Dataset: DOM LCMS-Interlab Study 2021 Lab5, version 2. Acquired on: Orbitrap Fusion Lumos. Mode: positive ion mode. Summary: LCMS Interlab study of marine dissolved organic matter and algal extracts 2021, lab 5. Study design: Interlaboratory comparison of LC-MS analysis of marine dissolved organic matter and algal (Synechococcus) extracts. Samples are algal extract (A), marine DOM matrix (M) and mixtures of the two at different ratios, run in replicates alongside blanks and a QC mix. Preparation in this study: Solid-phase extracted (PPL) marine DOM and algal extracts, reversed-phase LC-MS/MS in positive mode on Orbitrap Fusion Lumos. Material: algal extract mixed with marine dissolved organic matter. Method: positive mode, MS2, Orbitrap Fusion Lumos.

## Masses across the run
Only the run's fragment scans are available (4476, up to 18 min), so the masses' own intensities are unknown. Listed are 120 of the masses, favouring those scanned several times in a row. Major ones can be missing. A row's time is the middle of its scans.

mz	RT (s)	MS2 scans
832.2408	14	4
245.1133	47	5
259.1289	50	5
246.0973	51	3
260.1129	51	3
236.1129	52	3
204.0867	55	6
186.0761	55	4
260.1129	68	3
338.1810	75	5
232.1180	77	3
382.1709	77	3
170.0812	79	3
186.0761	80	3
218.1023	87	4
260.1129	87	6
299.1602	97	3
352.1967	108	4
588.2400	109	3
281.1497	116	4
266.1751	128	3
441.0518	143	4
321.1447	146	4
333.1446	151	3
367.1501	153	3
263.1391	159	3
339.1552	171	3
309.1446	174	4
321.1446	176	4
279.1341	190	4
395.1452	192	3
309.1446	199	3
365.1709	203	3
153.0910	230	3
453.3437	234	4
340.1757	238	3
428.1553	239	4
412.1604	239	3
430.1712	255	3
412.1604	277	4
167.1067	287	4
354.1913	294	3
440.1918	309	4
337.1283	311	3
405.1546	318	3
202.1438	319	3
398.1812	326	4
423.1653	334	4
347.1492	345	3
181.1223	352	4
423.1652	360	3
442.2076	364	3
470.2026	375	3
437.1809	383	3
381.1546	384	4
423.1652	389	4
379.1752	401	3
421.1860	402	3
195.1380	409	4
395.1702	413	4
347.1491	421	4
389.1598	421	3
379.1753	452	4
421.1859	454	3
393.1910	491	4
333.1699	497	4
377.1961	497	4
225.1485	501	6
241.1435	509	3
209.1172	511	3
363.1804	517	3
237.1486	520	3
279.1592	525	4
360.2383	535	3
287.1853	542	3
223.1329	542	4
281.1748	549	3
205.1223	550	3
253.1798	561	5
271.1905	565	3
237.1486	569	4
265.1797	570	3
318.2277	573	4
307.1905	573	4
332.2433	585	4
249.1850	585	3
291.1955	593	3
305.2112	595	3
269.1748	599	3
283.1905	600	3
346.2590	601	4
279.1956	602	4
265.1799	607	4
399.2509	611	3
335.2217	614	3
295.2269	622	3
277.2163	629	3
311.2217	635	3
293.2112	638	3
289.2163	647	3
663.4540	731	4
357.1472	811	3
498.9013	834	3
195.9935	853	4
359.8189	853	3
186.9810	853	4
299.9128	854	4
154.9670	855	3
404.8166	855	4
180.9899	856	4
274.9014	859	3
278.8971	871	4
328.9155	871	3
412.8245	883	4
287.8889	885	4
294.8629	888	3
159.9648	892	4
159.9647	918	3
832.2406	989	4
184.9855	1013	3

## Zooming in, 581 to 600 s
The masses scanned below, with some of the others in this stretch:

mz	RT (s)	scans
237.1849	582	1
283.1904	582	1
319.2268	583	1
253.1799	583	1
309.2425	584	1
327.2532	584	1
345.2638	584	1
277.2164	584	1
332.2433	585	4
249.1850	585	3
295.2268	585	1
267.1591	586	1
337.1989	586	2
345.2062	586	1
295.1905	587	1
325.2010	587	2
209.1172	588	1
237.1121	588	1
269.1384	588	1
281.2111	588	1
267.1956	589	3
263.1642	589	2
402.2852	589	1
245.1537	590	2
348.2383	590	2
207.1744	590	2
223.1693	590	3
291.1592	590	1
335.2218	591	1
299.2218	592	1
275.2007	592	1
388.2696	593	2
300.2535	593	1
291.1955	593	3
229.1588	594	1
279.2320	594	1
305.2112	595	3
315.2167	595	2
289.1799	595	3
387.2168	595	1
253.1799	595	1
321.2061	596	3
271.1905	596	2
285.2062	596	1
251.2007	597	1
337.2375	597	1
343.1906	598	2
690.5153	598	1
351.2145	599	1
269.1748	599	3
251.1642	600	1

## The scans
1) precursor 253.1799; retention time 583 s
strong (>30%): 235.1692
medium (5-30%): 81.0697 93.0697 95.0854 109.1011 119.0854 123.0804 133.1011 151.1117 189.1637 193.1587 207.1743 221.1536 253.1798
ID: Ion C15H25O3+, likely [M+H]+ of C15H24O3; structure open.
Assigned peaks:
253.1798 C15H25O3+ (precursor)
235.1692 C15H23O2+ (loss of H2O)
221.1536 C14H21O2+ (loss of CH4O)
207.1743 C14H23O+ (loss of CH2O2)
193.1587 C13H21O+ (loss of C2H4O2)
189.1637 C14H21+ (loss of CH2O2 + H2O)
151.1117 C10H15O+
133.1011 C10H13+
123.0804 C8H11O+
119.0854 C9H11+
109.1011 C8H13+
95.0854 C7H11+
93.0697 C7H9+
81.0697 C6H9+
Ranked candidates for C15H24O3 [M+H]+:
9-(3,5-dimethylfuran-2-yl)-nonanoic acid, Cc1cc(C)c(CCCCCCCCC(=O)O)o1 (0.08)
3-Methyl-5-propyl-2-furanheptanoic acid, CCCc1cc(C)c(CCCCCCC(=O)O)o1 (0.04)
something else (0.88)

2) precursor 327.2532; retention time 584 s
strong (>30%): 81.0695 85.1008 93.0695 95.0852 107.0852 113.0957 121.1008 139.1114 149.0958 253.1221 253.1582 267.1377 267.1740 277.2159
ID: Ion C19H35O4+, likely [M+H]+ of C19H34O4; structure open.
Assigned peaks:
277.2159 C18H29O2+
149.0958 C10H13O+
139.1114 C9H15O+
121.1008 C9H13+
113.0957 C7H13O+
107.0852 C8H11+
95.0852 C7H11+
93.0695 C7H9+
85.1008 C6H13+
81.0695 C6H9+

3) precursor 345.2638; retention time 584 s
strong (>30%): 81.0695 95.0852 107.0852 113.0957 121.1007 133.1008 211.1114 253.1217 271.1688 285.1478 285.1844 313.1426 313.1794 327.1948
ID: Tentative composition C19H37O5+. Another ion of the same compound would help confirm this.

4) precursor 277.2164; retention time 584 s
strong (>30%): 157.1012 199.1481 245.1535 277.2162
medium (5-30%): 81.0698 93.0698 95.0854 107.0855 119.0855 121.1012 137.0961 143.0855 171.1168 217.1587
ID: Composition C18H29O2+; not identified further.
Assigned peaks:
277.2162 C18H29O2+ (precursor)
217.1587 C15H21O+ (loss of C3H8O)
199.1481 C15H19+
143.0855 C11H11+
137.0961 C9H13O+
121.1012 C9H13+
119.0855 C9H11+
107.0855 C8H11+
95.0854 C7H11+
93.0698 C7H9+
81.0698 C6H9+

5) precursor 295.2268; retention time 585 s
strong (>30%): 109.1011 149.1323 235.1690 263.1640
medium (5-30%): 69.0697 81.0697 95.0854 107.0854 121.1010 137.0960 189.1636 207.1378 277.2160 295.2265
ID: Composition C18H31O3+; not identified further.
Assigned peaks:
295.2265 C18H31O3+ (precursor)
277.2160 C18H29O2+ (loss of H2O)
235.1690 C15H23O2+ (loss of C3H8O)
207.1378 C13H19O2+ (loss of C5H12O)
189.1636 C14H21+
149.1323 C11H17+
137.0960 C9H13O+
121.1010 C9H13+
109.1011 C8H13+
107.0854 C8H11+
95.0854 C7H11+
81.0697 C6H9+
69.0697 C5H9+

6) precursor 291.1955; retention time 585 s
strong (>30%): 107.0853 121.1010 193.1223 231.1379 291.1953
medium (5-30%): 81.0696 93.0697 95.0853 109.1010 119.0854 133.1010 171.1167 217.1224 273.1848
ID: Composition C18H27O3+; not identified further.
Assigned peaks:
291.1953 C18H27O3+ (precursor)
273.1848 C18H25O2+ (loss of H2O)
231.1379 C15H19O2+ (loss of C3H8O)
217.1224 C14H17O2+ (loss of C4H10O)
193.1223 C12H17O2+ (loss of C6H10O)
171.1167 C13H15+
133.1010 C10H13+
121.1010 C9H13+
119.0854 C9H11+
109.1010 C8H13+
107.0853 C8H11+
95.0853 C7H11+
93.0697 C7H9+
81.0696 C6H9+

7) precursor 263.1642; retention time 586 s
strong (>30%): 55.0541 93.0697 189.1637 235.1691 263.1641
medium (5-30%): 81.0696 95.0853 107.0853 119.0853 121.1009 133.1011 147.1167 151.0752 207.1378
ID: Composition C16H23O3+; not identified further.
Assigned peaks:
263.1641 C16H23O3+ (precursor)
235.1691 C15H23O2+ (loss of CO)
207.1378 C13H19O2+ (loss of C3H4O)
189.1637 C14H21+ (loss of C2H2O3)
151.0752 C9H11O2+
147.1167 C11H15+
133.1011 C10H13+
121.1009 C9H13+
119.0853 C9H11+
107.0853 C8H11+
95.0853 C7H11+
93.0697 C7H9+
81.0696 C6H9+
55.0541 C4H7+

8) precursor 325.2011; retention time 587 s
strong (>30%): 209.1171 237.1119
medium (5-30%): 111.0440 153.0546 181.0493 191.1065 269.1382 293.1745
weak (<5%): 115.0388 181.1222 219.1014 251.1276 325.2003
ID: Ion C18H29O5+, likely [M+H]+ of C18H28O5; structure open.
Assigned peaks:
325.2003 C18H29O5+ (precursor)
293.1745 C17H25O4+ (loss of CH4O)
269.1382 C14H21O5+ (loss of C4H8)
237.1119 C13H17O4+ (loss of C5H12O)
209.1171 C12H17O3+
191.1065 C12H15O2+
181.0493 C9H9O4+
153.0546 C8H9O3+
111.0440 C6H7O2+

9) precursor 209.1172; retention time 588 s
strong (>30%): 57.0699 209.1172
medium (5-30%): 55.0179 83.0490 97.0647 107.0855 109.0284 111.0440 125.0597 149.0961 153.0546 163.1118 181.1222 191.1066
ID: Composition C12H17O3+; not identified further.
Assigned peaks:
209.1172 C12H17O3+ (precursor)
191.1066 C12H15O2+ (loss of H2O)
181.1222 C11H17O2+ (loss of CO)
163.1118 C11H15O+ (loss of CH2O2)
153.0546 C8H9O3+ (loss of C4H8)
149.0961 C10H13O+ (loss of C2H4O2)
125.0597 C7H9O2+ (loss of C5H8O)
111.0440 C6H7O2+ (loss of C6H10O)
109.0284 C6H5O2+
107.0855 C8H11+
97.0647 C6H9O+
83.0490 C5H7O+
57.0699 C4H9+
55.0179 C3H3O+

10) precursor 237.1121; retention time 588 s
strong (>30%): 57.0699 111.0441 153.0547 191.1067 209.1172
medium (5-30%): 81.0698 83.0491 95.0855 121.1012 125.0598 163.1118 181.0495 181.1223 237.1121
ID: Composition C13H17O4+; not identified further.
Assigned peaks:
237.1121 C13H17O4+ (precursor)
209.1172 C12H17O3+ (loss of CO)
191.1067 C12H15O2+ (loss of CH2O2)
181.1223 C11H17O2+ (loss of C2O2)
181.0495 C9H9O4+ (loss of C4H8)
163.1118 C11H15O+ (loss of C2H2O3)
153.0547 C8H9O3+ (loss of C5H8O)
125.0598 C7H9O2+
121.1012 C9H13+
111.0441 C6H7O2+
95.0855 C7H11+
83.0491 C5H7O+
81.0698 C6H9+
57.0699 C4H9+

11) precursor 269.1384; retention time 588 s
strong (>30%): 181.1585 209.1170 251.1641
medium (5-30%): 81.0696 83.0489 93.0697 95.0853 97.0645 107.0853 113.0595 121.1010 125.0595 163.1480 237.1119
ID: Composition C14H21O5+; not identified further.
Assigned peaks:
237.1119 C13H17O4+ (loss of CH4O)
209.1170 C12H17O3+ (loss of C2H4O2)
181.1585 C12H21O+ (loss of C2O4)
163.1480 C12H19+
125.0595 C7H9O2+
121.1010 C9H13+
113.0595 C6H9O2+
107.0853 C8H11+
97.0645 C6H9O+
95.0853 C7H11+
93.0697 C7H9+
83.0489 C5H7O+
81.0696 C6H9+

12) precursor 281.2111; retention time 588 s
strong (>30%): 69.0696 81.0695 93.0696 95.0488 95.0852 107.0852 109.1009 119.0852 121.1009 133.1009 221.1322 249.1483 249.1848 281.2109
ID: Composition C17H29O3+; not identified further. This scan alone may not settle the call.
Assigned peaks:
281.2109 C17H29O3+ (precursor)
249.1848 C16H25O2+ (loss of CH4O)
133.1009 C10H13+
121.1009 C9H13+
119.0852 C9H11+
109.1009 C8H13+
107.0852 C8H11+
95.0852 C7H11+
95.0488 C6H7O+
93.0696 C7H9+
81.0695 C6H9+
69.0696 C5H9+

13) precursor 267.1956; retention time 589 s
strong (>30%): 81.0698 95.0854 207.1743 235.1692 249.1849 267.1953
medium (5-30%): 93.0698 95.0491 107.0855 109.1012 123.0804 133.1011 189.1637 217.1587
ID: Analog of Methyl jasmonate (CCC=CCC1C(=O)CCC1CC(=O)OC); mass difference +42.0470, +C3H6. 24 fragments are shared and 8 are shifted. Formula C16H26O3, [M+H]+. Treat the relationship as a lead only.
Assigned peaks:
267.1953 C16H27O3+ (precursor)
249.1849 C16H25O2+ (loss of H2O)
235.1692 C15H23O2+ (loss of CH4O)
217.1587 C15H21O+
207.1743 C14H23O+ (loss of C2H4O2)
189.1637 C14H21+ (loss of C2H6O3)
133.1011 C10H13+
123.0804 C8H11O+
109.1012 C8H13+
107.0855 C8H11+
95.0854 C7H11+
95.0491 C6H7O+
93.0698 C7H9+
81.0698 C6H9+

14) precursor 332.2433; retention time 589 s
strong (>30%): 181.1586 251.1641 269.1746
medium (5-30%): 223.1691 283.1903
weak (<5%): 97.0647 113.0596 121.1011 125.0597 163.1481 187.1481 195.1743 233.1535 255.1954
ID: Composition C17H34NO5+; not identified further.
Assigned peaks:
283.1903 C16H27O4+
269.1746 C15H25O4+
255.1954 C15H27O3+ (loss of C2H7NO2)
251.1641 C15H23O3+
233.1535 C15H21O2+
223.1691 C14H23O2+
181.1586 C12H21O+
125.0597 C7H9O2+
121.1011 C9H13+
113.0596 C6H9O2+

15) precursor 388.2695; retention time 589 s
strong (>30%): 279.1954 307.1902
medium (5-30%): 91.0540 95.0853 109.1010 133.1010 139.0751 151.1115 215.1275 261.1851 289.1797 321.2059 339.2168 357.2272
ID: Ion C20H38NO6+, likely [M+NH4]+ of C20H34O6; structure open.
Assigned peaks:
357.2272 C19H33O6+ (loss of CH5N)
339.2168 C19H31O5+
321.2059 C19H29O4+
307.1902 C18H27O4+
289.1797 C18H25O3+
279.1954 C17H27O3+
261.1851 C17H25O2+
215.1275 C11H19O4+
151.1115 C10H15O+
139.0751 C8H11O2+
133.1010 C10H13+
109.1010 C8H13+
95.0853 C7H11+
91.0540 C7H7+

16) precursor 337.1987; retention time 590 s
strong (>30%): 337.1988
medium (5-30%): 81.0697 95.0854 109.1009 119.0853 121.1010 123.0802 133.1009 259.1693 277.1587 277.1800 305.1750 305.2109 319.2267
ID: Ion C17H30NaO5+, likely [M+Na]+ of C17H30O5; structure open. Another ion of the same compound would help confirm this.
Assigned peaks:
337.1988 C17H30NaO5+ (precursor)
277.1800 C17H25O3+
259.1693 C17H23O2+
133.1009 C10H13+
123.0802 C8H11O+
121.1010 C9H13+
119.0853 C9H11+
109.1009 C8H13+
95.0854 C7H11+
81.0697 C6H9+

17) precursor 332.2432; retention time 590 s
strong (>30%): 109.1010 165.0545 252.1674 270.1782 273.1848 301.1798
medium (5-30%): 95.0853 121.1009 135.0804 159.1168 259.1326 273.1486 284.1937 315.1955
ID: Appears at about the same time as scan 16, and the two masses fit one molecule, C17H30O5, as [M+Na]+ there and [M+NH4]+ here. That would make the ion C17H34NO5+.

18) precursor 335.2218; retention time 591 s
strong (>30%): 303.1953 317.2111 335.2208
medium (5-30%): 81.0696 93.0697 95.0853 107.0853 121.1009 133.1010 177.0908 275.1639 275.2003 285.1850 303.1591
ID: Composition C20H31O4+; not identified further.
Assigned peaks:
335.2208 C20H31O4+ (precursor)
317.2111 C20H29O3+ (loss of H2O)
303.1953 C19H27O3+ (loss of CH4O)
285.1850 C19H25O2+
275.2003 C18H27O2+ (loss of C2H4O2)
275.1639 C17H23O3+ (loss of C3H8O)
177.0908 C11H13O2+
133.1010 C10H13+
121.1009 C9H13+
107.0853 C8H11+
95.0853 C7H11+
93.0697 C7H9+
81.0696 C6H9+

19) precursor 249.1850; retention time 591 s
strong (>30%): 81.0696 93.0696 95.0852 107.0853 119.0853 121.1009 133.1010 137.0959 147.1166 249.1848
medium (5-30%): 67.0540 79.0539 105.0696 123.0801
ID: Elutes with scan 13, and the two masses fit one molecule, C16H26O3, as [M+H]+ there and [M+H-H2O]+ here. That would make the ion C16H25O2+.
Assigned peaks:
249.1848 C16H25O2+ (precursor)
147.1166 C11H15+
137.0959 C9H13O+
133.1010 C10H13+
123.0801 C8H11O+
121.1009 C9H13+
119.0853 C9H11+
107.0853 C8H11+
105.0696 C8H9+
95.0852 C7H11+
93.0696 C7H9+
81.0696 C6H9+
79.0539 C6H7+
67.0540 C5H7+

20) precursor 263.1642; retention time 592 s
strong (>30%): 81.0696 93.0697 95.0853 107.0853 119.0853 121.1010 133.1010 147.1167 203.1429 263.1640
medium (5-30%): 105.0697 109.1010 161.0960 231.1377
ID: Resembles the [M+H-H2O]+ spectrum of Walleminone (C=C1CC(O)C(O)C(C)C(=O)CC2C1CC2(C)C, m/z 235.1693); the precursor differs by +CO. (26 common, 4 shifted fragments) Ion formula C16H23O3+. Treat the relationship as a lead only.
Assigned peaks:
263.1640 C16H23O3+ (precursor)
203.1429 C14H19O+ (loss of C2H4O2)
161.0960 C11H13O+
147.1167 C11H15+
133.1010 C10H13+
121.1010 C9H13+
119.0853 C9H11+
109.1010 C8H13+
107.0853 C8H11+
105.0697 C8H9+
95.0853 C7H11+
93.0697 C7H9+
81.0696 C6H9+

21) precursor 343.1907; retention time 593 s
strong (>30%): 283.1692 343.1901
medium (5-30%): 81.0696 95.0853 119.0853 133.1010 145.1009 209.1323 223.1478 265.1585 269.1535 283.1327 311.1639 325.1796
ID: Composition C21H27O4+; not identified further.
Assigned peaks:
343.1901 C21H27O4+ (precursor)
325.1796 C21H25O3+ (loss of H2O)
311.1639 C20H23O3+ (loss of CH4O)
283.1692 C19H23O2+ (loss of C2H4O2)
283.1327 C18H19O3+ (loss of C3H8O)
269.1535 C18H21O2+ (loss of C3H6O2)
265.1585 C19H21O+ (loss of C2H6O3)
223.1478 C17H19+
209.1323 C16H17+
145.1009 C11H13+
133.1010 C10H13+
119.0853 C9H11+
95.0853 C7H11+
81.0696 C6H9+

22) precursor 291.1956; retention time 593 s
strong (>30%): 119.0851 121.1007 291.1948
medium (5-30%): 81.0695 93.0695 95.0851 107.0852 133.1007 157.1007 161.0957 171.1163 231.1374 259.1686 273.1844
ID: Composition C18H27O3+; not identified further.
Assigned peaks:
291.1948 C18H27O3+ (precursor)
273.1844 C18H25O2+ (loss of H2O)
259.1686 C17H23O2+ (loss of CH4O)
231.1374 C15H19O2+ (loss of C3H8O)
171.1163 C13H15+
161.0957 C11H13O+
157.1007 C12H13+
133.1007 C10H13+
121.1007 C9H13+
119.0851 C9H11+
107.0852 C8H11+
95.0851 C7H11+
93.0695 C7H9+
81.0695 C6H9+

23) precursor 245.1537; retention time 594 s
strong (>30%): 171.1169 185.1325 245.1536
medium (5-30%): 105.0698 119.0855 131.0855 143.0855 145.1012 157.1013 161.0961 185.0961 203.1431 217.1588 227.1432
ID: Composition C16H21O2+; not identified further.
Assigned peaks:
245.1536 C16H21O2+ (precursor)
227.1432 C16H19O+ (loss of H2O)
217.1588 C15H21O+ (loss of CO)
203.1431 C14H19O+ (loss of C2H2O)
185.1325 C14H17+ (loss of C2H4O2)
185.0961 C13H13O+ (loss of C3H8O)
171.1169 C13H15+ (loss of C3H6O2)
161.0961 C11H13O+ (loss of C5H8O)
157.1013 C12H13+ (loss of C4H8O2)
145.1012 C11H13+
143.0855 C11H11+
131.0855 C10H11+
119.0855 C9H11+
105.0698 C8H9+

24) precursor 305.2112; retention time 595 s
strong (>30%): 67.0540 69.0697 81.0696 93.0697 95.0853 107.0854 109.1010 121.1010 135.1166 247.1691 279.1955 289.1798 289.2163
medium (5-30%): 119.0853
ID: Composition C19H29O3+; not identified further.
Assigned peaks:
289.1798 C18H25O3+ (loss of CH4)
279.1955 C17H27O3+ (loss of C2H2)
247.1691 C16H23O2+ (loss of C3H6O)
135.1166 C10H15+
121.1010 C9H13+
119.0853 C9H11+
109.1010 C8H13+
107.0854 C8H11+
95.0853 C7H11+
93.0697 C7H9+
81.0696 C6H9+
69.0697 C5H9+
67.0540 C5H7+

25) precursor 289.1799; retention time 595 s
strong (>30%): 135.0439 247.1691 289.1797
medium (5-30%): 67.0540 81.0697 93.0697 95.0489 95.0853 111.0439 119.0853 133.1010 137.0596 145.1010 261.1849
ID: Composition C18H25O3+; not identified further.
Assigned peaks:
289.1797 C18H25O3+ (precursor)
261.1849 C17H25O2+ (loss of CO)
247.1691 C16H23O2+ (loss of C2H2O)
145.1010 C11H13+
137.0596 C8H9O2+
135.0439 C8H7O2+
133.1010 C10H13+
119.0853 C9H11+
111.0439 C6H7O2+
95.0853 C7H11+
95.0489 C6H7O+
93.0697 C7H9+
81.0697 C6H9+
67.0540 C5H7+

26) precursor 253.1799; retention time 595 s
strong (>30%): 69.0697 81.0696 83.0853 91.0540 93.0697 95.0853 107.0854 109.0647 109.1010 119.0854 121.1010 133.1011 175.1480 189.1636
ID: Composition C15H25O3+; not identified further.
Assigned peaks:
189.1636 C14H21+ (loss of CH2O2 + H2O)
175.1480 C13H19+ (loss of C2H6O3)
133.1011 C10H13+
121.1010 C9H13+
119.0854 C9H11+
109.1010 C8H13+
109.0647 C7H9O+
107.0854 C8H11+
95.0853 C7H11+
93.0697 C7H9+
91.0540 C7H7+
83.0853 C6H11+
81.0696 C6H9+
69.0697 C5H9+

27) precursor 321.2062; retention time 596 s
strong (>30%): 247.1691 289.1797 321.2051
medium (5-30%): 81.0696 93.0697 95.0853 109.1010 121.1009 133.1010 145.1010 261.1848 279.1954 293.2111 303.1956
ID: Composition C19H29O4+; not identified further.
Assigned peaks:
321.2051 C19H29O4+ (precursor)
303.1956 C19H27O3+ (loss of H2O)
293.2111 C18H29O3+ (loss of CO)
289.1797 C18H25O3+ (loss of CH4O)
279.1954 C17H27O3+ (loss of C2H2O)
261.1848 C17H25O2+ (loss of C2H4O2)
247.1691 C16H23O2+ (loss of C3H6O2)
145.1010 C11H13+
133.1010 C10H13+
121.1009 C9H13+
109.1010 C8H13+
95.0853 C7H11+
93.0697 C7H9+
81.0696 C6H9+

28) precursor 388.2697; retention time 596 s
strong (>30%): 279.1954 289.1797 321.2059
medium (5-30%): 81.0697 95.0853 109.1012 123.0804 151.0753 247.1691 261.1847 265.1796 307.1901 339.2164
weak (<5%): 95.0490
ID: Ion C20H38NO6+, likely [M+NH4]+ of C20H34O6; structure open.
Assigned peaks:
339.2164 C19H31O5+
321.2059 C19H29O4+
307.1901 C18H27O4+
289.1797 C18H25O3+
279.1954 C17H27O3+
261.1847 C17H25O2+
151.0753 C9H11O2+
123.0804 C8H11O+
109.1012 C8H13+
95.0853 C7H11+
95.0490 C6H7O+
81.0697 C6H9+

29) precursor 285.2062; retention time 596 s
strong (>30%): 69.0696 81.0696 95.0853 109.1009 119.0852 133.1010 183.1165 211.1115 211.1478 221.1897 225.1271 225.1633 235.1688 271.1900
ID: Tentative composition C16H29O4+.
Assigned peaks:
271.1900 C15H27O4+ (loss of CH2)
235.1688 C15H23O2+
221.1897 C15H25O+ (loss of CH2O2 + H2O)
183.1165 C14H15+
133.1010 C10H13+
119.0852 C9H11+
109.1009 C8H13+
95.0853 C7H11+
81.0696 C6H9+
69.0696 C5H9+

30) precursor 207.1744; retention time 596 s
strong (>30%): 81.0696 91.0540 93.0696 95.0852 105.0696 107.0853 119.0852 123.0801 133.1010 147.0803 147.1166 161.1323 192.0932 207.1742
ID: Composition C14H23O+; not identified further.
Assigned peaks:
207.1742 C14H23O+ (precursor)
161.1323 C12H17+ (loss of C2H6O)
147.1166 C11H15+ (loss of C3H8O)
133.1010 C10H13+ (loss of C4H10O)
123.0801 C8H11O+ (loss of C6H12)
119.0852 C9H11+ (loss of C5H12O)
107.0853 C8H11+
105.0696 C8H9+
95.0852 C7H11+
93.0696 C7H9+
91.0540 C7H7+
81.0696 C6H9+

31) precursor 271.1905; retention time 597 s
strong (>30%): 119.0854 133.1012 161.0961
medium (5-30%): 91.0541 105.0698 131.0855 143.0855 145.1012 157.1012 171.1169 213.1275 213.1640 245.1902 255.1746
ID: Ion C15H27O4+, likely [M+H]+ of C15H26O4; structure open.
Assigned peaks:
171.1169 C13H15+
157.1012 C12H13+
145.1012 C11H13+
143.0855 C11H11+
133.1012 C10H13+
131.0855 C10H11+
119.0854 C9H11+
105.0698 C8H9+
91.0541 C7H7+

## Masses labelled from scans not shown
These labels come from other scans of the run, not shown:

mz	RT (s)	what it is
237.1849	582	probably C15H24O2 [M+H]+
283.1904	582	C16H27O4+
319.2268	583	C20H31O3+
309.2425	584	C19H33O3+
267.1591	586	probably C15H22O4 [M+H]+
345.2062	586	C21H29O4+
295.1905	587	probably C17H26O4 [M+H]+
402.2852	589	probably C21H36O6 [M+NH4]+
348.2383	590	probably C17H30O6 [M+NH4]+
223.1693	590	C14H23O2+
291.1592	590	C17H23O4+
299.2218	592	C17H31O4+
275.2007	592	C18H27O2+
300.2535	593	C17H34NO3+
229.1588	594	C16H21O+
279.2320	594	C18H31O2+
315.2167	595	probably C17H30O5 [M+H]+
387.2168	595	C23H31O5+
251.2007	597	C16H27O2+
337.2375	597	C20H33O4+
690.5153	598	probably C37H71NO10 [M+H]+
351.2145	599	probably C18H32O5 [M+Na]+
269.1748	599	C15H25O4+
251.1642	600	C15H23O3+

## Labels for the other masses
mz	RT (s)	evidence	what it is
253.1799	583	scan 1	probably C15H24O3 [M+H]+
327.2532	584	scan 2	probably C19H34O4 [M+H]+
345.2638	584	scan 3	tentatively C19H37O5+
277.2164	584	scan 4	C18H29O2+
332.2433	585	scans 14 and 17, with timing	probably [M+NH4]+ of the molecule that gives 337.1989 (C17H30O5)
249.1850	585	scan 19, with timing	probably [M+H-H2O]+ of the molecule that gives 267.1956 (C16H26O3)
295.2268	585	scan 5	C18H31O3+
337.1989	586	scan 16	probably C17H30O5 [M+Na]+
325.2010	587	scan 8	probably C18H28O5 [M+H]+
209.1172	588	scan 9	C12H17O3+
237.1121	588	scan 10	C13H17O4+
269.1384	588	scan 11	C14H21O5+
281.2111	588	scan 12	probably C17H29O3+
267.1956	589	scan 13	probably C16H26O3 [M+H]+
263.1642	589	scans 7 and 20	C16H23O3+
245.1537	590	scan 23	C16H21O2+
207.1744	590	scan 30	C14H23O+
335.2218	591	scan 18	C20H31O4+, in a PEG-type series, so probably a contaminant
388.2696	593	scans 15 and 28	probably C20H34O6 [M+NH4]+
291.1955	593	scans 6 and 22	C18H27O3+, in a PEG-type series, so probably a contaminant
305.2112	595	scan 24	C19H29O3+
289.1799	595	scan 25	C18H25O3+
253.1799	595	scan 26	C15H25O3+
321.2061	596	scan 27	C19H29O4+
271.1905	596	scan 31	probably C15H26O4 [M+H]+
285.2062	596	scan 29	tentatively C16H29O4+
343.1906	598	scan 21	C21H27O4+

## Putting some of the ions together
- At 586 s, 2 masses probably come from one molecule, C17H30O5: 337.1989 [M+Na]+ and 332.2433 [M+NH4]+.
- At 589 s, 2 masses probably come from one molecule, C16H26O3: 267.1956 [M+H]+ and 249.1850 [M+H-H2O]+.